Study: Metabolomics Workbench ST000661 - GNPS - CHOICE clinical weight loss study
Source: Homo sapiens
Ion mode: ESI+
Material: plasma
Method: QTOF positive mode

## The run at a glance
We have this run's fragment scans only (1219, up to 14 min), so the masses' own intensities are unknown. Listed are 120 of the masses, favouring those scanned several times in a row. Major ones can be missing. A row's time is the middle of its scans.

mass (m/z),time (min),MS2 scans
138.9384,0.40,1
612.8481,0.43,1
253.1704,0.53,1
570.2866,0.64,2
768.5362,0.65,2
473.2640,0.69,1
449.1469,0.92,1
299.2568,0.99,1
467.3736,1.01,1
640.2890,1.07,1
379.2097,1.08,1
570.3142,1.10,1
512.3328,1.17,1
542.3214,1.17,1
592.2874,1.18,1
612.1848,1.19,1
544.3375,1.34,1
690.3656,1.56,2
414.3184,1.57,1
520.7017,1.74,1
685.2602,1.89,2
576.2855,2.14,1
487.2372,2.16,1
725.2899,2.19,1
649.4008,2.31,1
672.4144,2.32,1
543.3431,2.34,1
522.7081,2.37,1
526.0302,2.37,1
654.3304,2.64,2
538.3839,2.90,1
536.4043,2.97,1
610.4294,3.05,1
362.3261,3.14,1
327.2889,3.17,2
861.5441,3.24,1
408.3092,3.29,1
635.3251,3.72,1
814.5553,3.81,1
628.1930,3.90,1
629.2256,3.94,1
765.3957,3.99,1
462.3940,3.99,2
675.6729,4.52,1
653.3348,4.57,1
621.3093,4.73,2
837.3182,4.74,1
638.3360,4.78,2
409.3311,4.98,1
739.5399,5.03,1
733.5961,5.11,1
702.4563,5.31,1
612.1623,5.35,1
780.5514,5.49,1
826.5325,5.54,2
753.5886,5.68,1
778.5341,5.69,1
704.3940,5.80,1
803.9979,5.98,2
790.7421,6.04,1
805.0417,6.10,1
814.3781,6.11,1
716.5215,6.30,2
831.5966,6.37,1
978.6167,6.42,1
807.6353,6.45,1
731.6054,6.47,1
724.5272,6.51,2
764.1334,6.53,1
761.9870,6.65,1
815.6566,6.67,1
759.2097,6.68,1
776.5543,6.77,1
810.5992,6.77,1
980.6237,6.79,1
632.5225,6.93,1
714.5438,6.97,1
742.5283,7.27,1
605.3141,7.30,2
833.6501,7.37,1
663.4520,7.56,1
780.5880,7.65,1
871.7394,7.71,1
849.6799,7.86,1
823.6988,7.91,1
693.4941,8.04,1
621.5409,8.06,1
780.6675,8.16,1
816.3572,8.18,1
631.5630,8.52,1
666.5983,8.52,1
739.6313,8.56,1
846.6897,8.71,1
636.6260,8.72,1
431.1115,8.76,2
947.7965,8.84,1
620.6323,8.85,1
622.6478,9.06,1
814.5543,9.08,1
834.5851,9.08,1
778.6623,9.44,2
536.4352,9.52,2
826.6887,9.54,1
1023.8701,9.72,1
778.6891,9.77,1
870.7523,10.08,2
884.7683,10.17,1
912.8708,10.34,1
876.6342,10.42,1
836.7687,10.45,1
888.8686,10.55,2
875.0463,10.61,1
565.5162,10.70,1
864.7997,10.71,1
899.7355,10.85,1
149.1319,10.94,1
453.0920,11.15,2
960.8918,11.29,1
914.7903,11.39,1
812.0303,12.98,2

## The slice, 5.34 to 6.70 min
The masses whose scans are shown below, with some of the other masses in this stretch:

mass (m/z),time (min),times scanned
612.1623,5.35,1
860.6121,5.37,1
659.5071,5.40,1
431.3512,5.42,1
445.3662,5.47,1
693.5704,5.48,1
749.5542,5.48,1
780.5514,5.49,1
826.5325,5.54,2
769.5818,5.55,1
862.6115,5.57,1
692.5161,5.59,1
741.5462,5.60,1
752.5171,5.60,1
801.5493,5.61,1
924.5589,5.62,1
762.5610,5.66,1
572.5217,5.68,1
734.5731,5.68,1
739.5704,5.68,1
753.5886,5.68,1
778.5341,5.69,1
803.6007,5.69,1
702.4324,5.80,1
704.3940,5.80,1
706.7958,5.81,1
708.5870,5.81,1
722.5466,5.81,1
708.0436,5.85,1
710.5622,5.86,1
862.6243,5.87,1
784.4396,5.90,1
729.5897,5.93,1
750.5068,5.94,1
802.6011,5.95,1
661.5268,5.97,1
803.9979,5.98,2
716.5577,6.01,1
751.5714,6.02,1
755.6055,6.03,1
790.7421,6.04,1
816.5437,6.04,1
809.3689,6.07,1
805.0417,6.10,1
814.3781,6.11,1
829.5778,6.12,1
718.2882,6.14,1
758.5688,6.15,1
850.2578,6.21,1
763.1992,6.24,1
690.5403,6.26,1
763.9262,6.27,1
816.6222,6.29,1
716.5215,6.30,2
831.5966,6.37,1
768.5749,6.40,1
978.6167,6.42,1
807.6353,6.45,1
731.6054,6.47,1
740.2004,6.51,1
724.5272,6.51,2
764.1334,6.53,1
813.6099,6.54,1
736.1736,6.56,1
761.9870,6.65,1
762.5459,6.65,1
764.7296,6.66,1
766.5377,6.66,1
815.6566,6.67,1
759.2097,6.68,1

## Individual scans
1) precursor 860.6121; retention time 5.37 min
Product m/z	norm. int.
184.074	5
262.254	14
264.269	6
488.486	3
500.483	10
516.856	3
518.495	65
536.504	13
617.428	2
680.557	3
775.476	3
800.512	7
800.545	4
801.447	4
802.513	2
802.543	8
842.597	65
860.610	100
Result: A weak lead: Hex2Cer 34:2;O2, C46H85NO13, [M+H]+.
Assigned peaks:
262.254: C18H32N+
264.269: C18H34N+
488.486: C33H62NO+
500.483: C34H62NO+
518.495: C34H64NO2+
536.504: C34H66NO3+
802.543: C43H78O13+•
842.597: C46H84NO12+ (H2O lost)
860.610: C46H86NO13+ precursor

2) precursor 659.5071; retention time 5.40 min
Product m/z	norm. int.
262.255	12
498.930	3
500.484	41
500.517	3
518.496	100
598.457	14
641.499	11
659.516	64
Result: A weak lead: PE-Cer 34:2;O2, C36H71N2O6P, [M+H]+.
Assigned peaks:
262.255: C18H32N+
500.484: C34H62NO+
518.496: C34H64NO2+
659.516: C36H72N2O6P+ precursor

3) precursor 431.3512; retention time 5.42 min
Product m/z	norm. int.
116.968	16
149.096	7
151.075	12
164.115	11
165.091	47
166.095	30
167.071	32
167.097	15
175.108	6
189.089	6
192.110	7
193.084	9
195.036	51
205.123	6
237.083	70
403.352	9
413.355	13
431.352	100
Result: Composition C28H47O3+; not identified further. A better scan would help confirm this.

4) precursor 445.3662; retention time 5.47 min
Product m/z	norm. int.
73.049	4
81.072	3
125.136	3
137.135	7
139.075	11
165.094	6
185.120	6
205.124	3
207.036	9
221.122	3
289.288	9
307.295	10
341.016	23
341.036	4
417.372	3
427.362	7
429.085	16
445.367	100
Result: Reads as siloxane background ion.

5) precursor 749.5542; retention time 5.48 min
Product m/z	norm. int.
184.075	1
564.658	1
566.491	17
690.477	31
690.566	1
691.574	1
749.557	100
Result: Composition C41H79N2NaO6P+; not identified further. Another ion of the same compound would help confirm this.

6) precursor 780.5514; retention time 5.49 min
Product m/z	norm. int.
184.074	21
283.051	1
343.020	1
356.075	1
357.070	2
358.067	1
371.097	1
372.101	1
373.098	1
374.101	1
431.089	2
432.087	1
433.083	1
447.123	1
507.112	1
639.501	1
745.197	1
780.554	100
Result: Level 3: PC 36:5 | C44H78NO8P | [M+H]+.
Assigned peaks:
184.074: C5H15NO4P+
283.051: C16H12O3P+
639.501: C41H67O5+
780.554: C44H79NO8P+ precursor

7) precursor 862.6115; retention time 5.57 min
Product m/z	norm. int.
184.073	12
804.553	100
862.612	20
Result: Ion formula probably C46H86NO13+. What was isolated is the M+2 isotope of that ion.

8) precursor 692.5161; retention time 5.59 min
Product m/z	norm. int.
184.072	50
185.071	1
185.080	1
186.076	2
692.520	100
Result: Ion formula probably C37H75NO8P+. A better scan would help confirm this.

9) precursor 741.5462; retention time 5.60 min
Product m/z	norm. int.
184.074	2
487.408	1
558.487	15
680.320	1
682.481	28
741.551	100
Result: C39H79N2NaO7P+; most likely C39H79N2O7P as [M+Na]+. No structure assigned. Class: Sphingolipids.
Assigned peaks:
682.481: C36H70NNaO7P+ (C3H9N lost)
741.551: C39H79N2NaO7P+ precursor

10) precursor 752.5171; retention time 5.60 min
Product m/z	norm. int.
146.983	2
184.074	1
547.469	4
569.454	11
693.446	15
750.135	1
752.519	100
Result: C40H76NNaO8P+; most likely C40H76NO8P as [M+Na]+. No structure assigned.
Assigned peaks:
146.983: C2H5NaO4P+
547.469: C33H64NaO4+
693.446: C37H67NaO8P+ (C3H9N lost)
752.519: C40H76NNaO8P+ precursor

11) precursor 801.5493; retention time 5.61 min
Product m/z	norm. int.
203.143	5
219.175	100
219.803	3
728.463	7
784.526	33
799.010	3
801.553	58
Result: [M+NH4]+ of C48H69N3O6; best candidate, uncertain: Irganox 3114, CC(C)(C)c1cc(Cn2c(=O)n(Cc3cc(C(C)(C)C)c(O)c(C(C)(C)C)c3)c(=O)n(Cc3cc(C(C)(C)C)c(O)c(C(C)(C)C)c3)c2=O)cc(C(C)(C)C)c1O.
Chance of each structure for C48H69N3O6 [M+NH4]+:
Irganox 3114, CC(C)(C)c1cc(Cn2c(=O)n(Cc3cc(C(C)(C)C)c(O)c(C(C)(C)C)c3)c(=O)n(Cc3cc(C(C)(C)C)c(O)c(C(C)(C)C)c3)c2=O)cc(C(C)(C)C)c1O 66%
other 34%
Assigned peaks:
203.143: C14H19O+
219.175: C15H23O+
728.463: C44H62N3O6+ (C4H11N lost)
784.526: C48H70N3O6+ (NH3 lost)
801.553: C48H73N4O6+ precursor

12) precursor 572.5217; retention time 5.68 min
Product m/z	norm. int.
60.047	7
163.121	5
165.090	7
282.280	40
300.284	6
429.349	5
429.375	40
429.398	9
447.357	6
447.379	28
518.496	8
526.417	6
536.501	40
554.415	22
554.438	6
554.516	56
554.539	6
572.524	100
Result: Losses from the precursor: H2O to 554.516, 2 H2O to 536.501.

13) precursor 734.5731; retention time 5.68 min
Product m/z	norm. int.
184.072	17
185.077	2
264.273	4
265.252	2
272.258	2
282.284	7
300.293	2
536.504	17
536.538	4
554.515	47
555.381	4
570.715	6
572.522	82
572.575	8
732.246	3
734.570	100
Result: [M+H]+ of C40H79NO10. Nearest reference: HexCer 34:0;O4; the fit is partial. Only the total of carbons and double bonds is known.
Assigned peaks:
265.252: C18H33O+
272.258: C16H34NO2+
536.504: C34H66NO3+
554.515: C34H68NO4+
572.522: C34H70NO5+

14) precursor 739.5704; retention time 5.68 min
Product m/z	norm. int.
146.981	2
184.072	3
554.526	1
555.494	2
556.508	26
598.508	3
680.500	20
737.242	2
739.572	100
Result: Probably SM 35:1;O2, C40H81N2O6P, as [M+Na]+.
Assigned peaks:
554.526: C36H69NNaO+
680.500: C37H72NNaO6P+ (C3H9N lost)
739.572: C40H81N2NaO6P+ precursor

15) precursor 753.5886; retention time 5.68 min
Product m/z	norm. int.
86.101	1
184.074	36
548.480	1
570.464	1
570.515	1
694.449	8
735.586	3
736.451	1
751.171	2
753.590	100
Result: C43H82N2O6P+; most likely C43H81N2O6P as [M+H]+. No structure assigned.
Assigned peaks:
184.074: C5H15NO4P+
548.480: C31H67NO4P+
753.590: C43H82N2O6P+ precursor

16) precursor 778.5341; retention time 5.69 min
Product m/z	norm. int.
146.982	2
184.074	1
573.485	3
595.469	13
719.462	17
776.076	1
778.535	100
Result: Comes out with scan 13, and together they fit one molecule, C40H79NO10, as [M+H]+ there and [M+2Na-H]+ here. Without that clue: Ion formula probably C42H78NNaO8P+.
Assigned peaks:
146.982: C2H5NaO4P+
573.485: C35H66NaO4+
719.462: C39H69NaO8P+ (C3H9N lost)
778.535: C42H78NNaO8P+ precursor

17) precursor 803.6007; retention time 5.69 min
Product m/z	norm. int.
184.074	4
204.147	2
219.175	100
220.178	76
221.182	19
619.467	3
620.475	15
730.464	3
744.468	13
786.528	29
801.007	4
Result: Ion formula probably C47H84N2O6P+. Another ion of the same compound would help confirm this.
Assigned peaks:
184.074: C5H15NO4P+
219.175: C15H23O+

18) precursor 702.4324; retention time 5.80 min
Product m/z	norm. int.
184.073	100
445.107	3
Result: Probably PS 30:3, C36H64NO10P, as [M+H]+.
Assigned peaks:
184.073: C5H15NO4P+

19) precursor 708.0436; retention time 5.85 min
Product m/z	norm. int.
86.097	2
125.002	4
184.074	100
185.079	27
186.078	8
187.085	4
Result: Not annotated.

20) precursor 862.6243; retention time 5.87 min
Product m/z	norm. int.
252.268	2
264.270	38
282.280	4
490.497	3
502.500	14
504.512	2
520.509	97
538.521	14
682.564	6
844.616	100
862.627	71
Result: A weak lead: Hex2Cer 34:1;O2, C46H87NO13, [M+H]+.
Assigned peaks:
264.270: C18H34N+
282.280: C18H36NO+
502.500: C34H64NO+
520.509: C34H66NO2+
538.521: C34H68NO3+
682.564: C40H76NO7+
844.616: C46H86NO12+ (H2O lost)
862.627: C46H88NO13+ precursor

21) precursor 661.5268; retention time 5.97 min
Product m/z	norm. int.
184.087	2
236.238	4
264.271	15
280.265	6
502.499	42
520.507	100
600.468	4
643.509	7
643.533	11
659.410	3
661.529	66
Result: Lipid PE-Cer 34:1;O2 (C36H73N2O6P, [M+H]+); chains and positions are not fixed.
Assigned peaks:
236.238: C16H30N+
280.265: C18H34NO+
502.499: C34H64NO+
520.507: C34H66NO2+
661.529: C36H74N2O6P+ precursor

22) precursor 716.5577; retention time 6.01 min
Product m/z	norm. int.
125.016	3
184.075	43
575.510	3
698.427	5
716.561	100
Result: C40H79NO7P+; most likely C40H78NO7P as [M+H]+. No structure assigned. Class: Glycerophospholipids.
Assigned peaks:
184.075: C12H10NO+
716.561: C40H79NO7P+ precursor

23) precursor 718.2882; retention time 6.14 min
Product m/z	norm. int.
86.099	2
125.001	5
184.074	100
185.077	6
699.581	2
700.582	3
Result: No annotation.

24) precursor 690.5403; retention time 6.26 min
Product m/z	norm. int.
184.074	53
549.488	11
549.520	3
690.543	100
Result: Composition C38H77NO7P+; not identified further.
Assigned peaks:
184.074: C5H15NO4P+
549.488: C35H65O4+
690.543: C38H77NO7P+ precursor

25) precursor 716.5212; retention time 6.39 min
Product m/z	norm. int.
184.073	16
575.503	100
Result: Composition C39H75NO8P+; not identified further.
Assigned peaks:
184.073: C5H15NO4P+
575.503: C37H67O4+

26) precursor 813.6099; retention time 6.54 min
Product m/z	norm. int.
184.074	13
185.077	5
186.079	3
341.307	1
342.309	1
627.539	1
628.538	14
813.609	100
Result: Ion formula probably C45H86N2O8P+. A better scan would help confirm this.

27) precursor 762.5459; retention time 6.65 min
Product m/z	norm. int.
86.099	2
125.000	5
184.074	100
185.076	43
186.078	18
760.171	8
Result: Level 3: PC O-36:7 | C44H76NO7P | [M+H]+.
Assigned peaks:
125.000: C2H6O4P+
184.074: C5H15NO4P+

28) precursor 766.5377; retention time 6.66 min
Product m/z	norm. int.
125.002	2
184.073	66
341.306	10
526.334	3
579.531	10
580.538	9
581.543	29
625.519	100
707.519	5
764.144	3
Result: Composition C43H77NO8P+; not identified further.
Assigned peaks:
184.073: C5H15NO4P+
341.306: C21H41O3+
625.519: C41H69O4+

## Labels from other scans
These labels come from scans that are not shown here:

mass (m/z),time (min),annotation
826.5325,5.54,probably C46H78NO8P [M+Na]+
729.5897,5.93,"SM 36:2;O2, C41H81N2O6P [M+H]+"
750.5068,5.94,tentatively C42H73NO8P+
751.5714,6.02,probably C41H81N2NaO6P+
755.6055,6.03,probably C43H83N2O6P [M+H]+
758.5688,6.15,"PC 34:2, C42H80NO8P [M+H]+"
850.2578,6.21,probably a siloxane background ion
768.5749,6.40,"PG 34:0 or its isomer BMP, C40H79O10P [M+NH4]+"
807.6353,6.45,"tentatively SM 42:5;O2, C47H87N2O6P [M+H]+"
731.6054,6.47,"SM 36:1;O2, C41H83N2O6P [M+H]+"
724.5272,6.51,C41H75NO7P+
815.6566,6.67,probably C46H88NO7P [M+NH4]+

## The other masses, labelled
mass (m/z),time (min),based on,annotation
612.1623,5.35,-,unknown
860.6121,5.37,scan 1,"tentatively Hex2Cer 34:2;O2, C46H85NO13 [M+H]+"
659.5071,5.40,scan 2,"tentatively PE-Cer 34:2;O2, C36H71N2O6P [M+H]+"
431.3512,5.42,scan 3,probably C28H47O3+
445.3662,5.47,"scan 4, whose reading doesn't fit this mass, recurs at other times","unknown (perhaps background, or a peak's tail)"
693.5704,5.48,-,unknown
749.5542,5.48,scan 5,probably C41H79N2NaO6P+
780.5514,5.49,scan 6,"PC 36:5, C44H78NO8P [M+H]+"
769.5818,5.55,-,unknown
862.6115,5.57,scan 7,perhaps an isotope peak of C46H86NO13+
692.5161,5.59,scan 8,tentatively C37H75NO8P+
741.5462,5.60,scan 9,probably C39H79N2O7P [M+Na]+
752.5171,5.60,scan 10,probably C40H76NO8P [M+Na]+
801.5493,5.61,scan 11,"tentatively Irganox 3114, C48H69N3O6 [M+NH4]+, usually a lab contaminant"
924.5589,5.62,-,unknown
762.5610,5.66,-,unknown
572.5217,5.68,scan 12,unknown
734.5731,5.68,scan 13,"tentatively HexCer 34:0;O4 or an isomer, C40H79NO10 [M+H]+"
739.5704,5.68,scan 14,"likely SM 35:1;O2, C40H81N2O6P [M+Na]+"
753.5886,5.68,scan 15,probably C43H81N2O6P [M+H]+
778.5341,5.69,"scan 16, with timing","tentatively C42H78NNaO8P+, though it may just be [M+2Na-H]+ of the molecule that gives 734.5731 (tentatively HexCer 34:0;O4 or an isomer)"
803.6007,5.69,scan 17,tentatively C47H84N2O6P+
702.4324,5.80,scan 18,"likely PS 30:3, C36H64NO10P [M+H]+"
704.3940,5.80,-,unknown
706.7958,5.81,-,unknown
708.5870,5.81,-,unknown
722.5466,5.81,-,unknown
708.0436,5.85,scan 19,unknown
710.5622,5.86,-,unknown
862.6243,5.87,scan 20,"tentatively Hex2Cer 34:1;O2, C46H87NO13 [M+H]+"
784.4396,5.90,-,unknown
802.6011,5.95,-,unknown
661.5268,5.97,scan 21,"PE-Cer 34:1;O2, C36H73N2O6P [M+H]+"
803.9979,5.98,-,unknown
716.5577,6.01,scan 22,probably C40H78NO7P [M+H]+
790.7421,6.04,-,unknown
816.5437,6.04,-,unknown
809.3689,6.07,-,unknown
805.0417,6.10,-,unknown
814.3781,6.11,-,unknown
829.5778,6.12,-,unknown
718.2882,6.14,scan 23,unknown
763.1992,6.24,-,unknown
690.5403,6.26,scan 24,C38H77NO7P+
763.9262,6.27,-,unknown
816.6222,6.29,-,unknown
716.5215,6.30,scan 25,C39H75NO8P+
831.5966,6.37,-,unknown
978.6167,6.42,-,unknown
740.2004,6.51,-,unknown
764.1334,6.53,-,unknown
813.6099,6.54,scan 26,tentatively C45H86N2O8P+
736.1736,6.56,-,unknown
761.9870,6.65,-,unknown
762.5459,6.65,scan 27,"PC O-36:7, C44H76NO7P [M+H]+"
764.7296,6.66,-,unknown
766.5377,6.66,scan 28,C43H77NO8P+
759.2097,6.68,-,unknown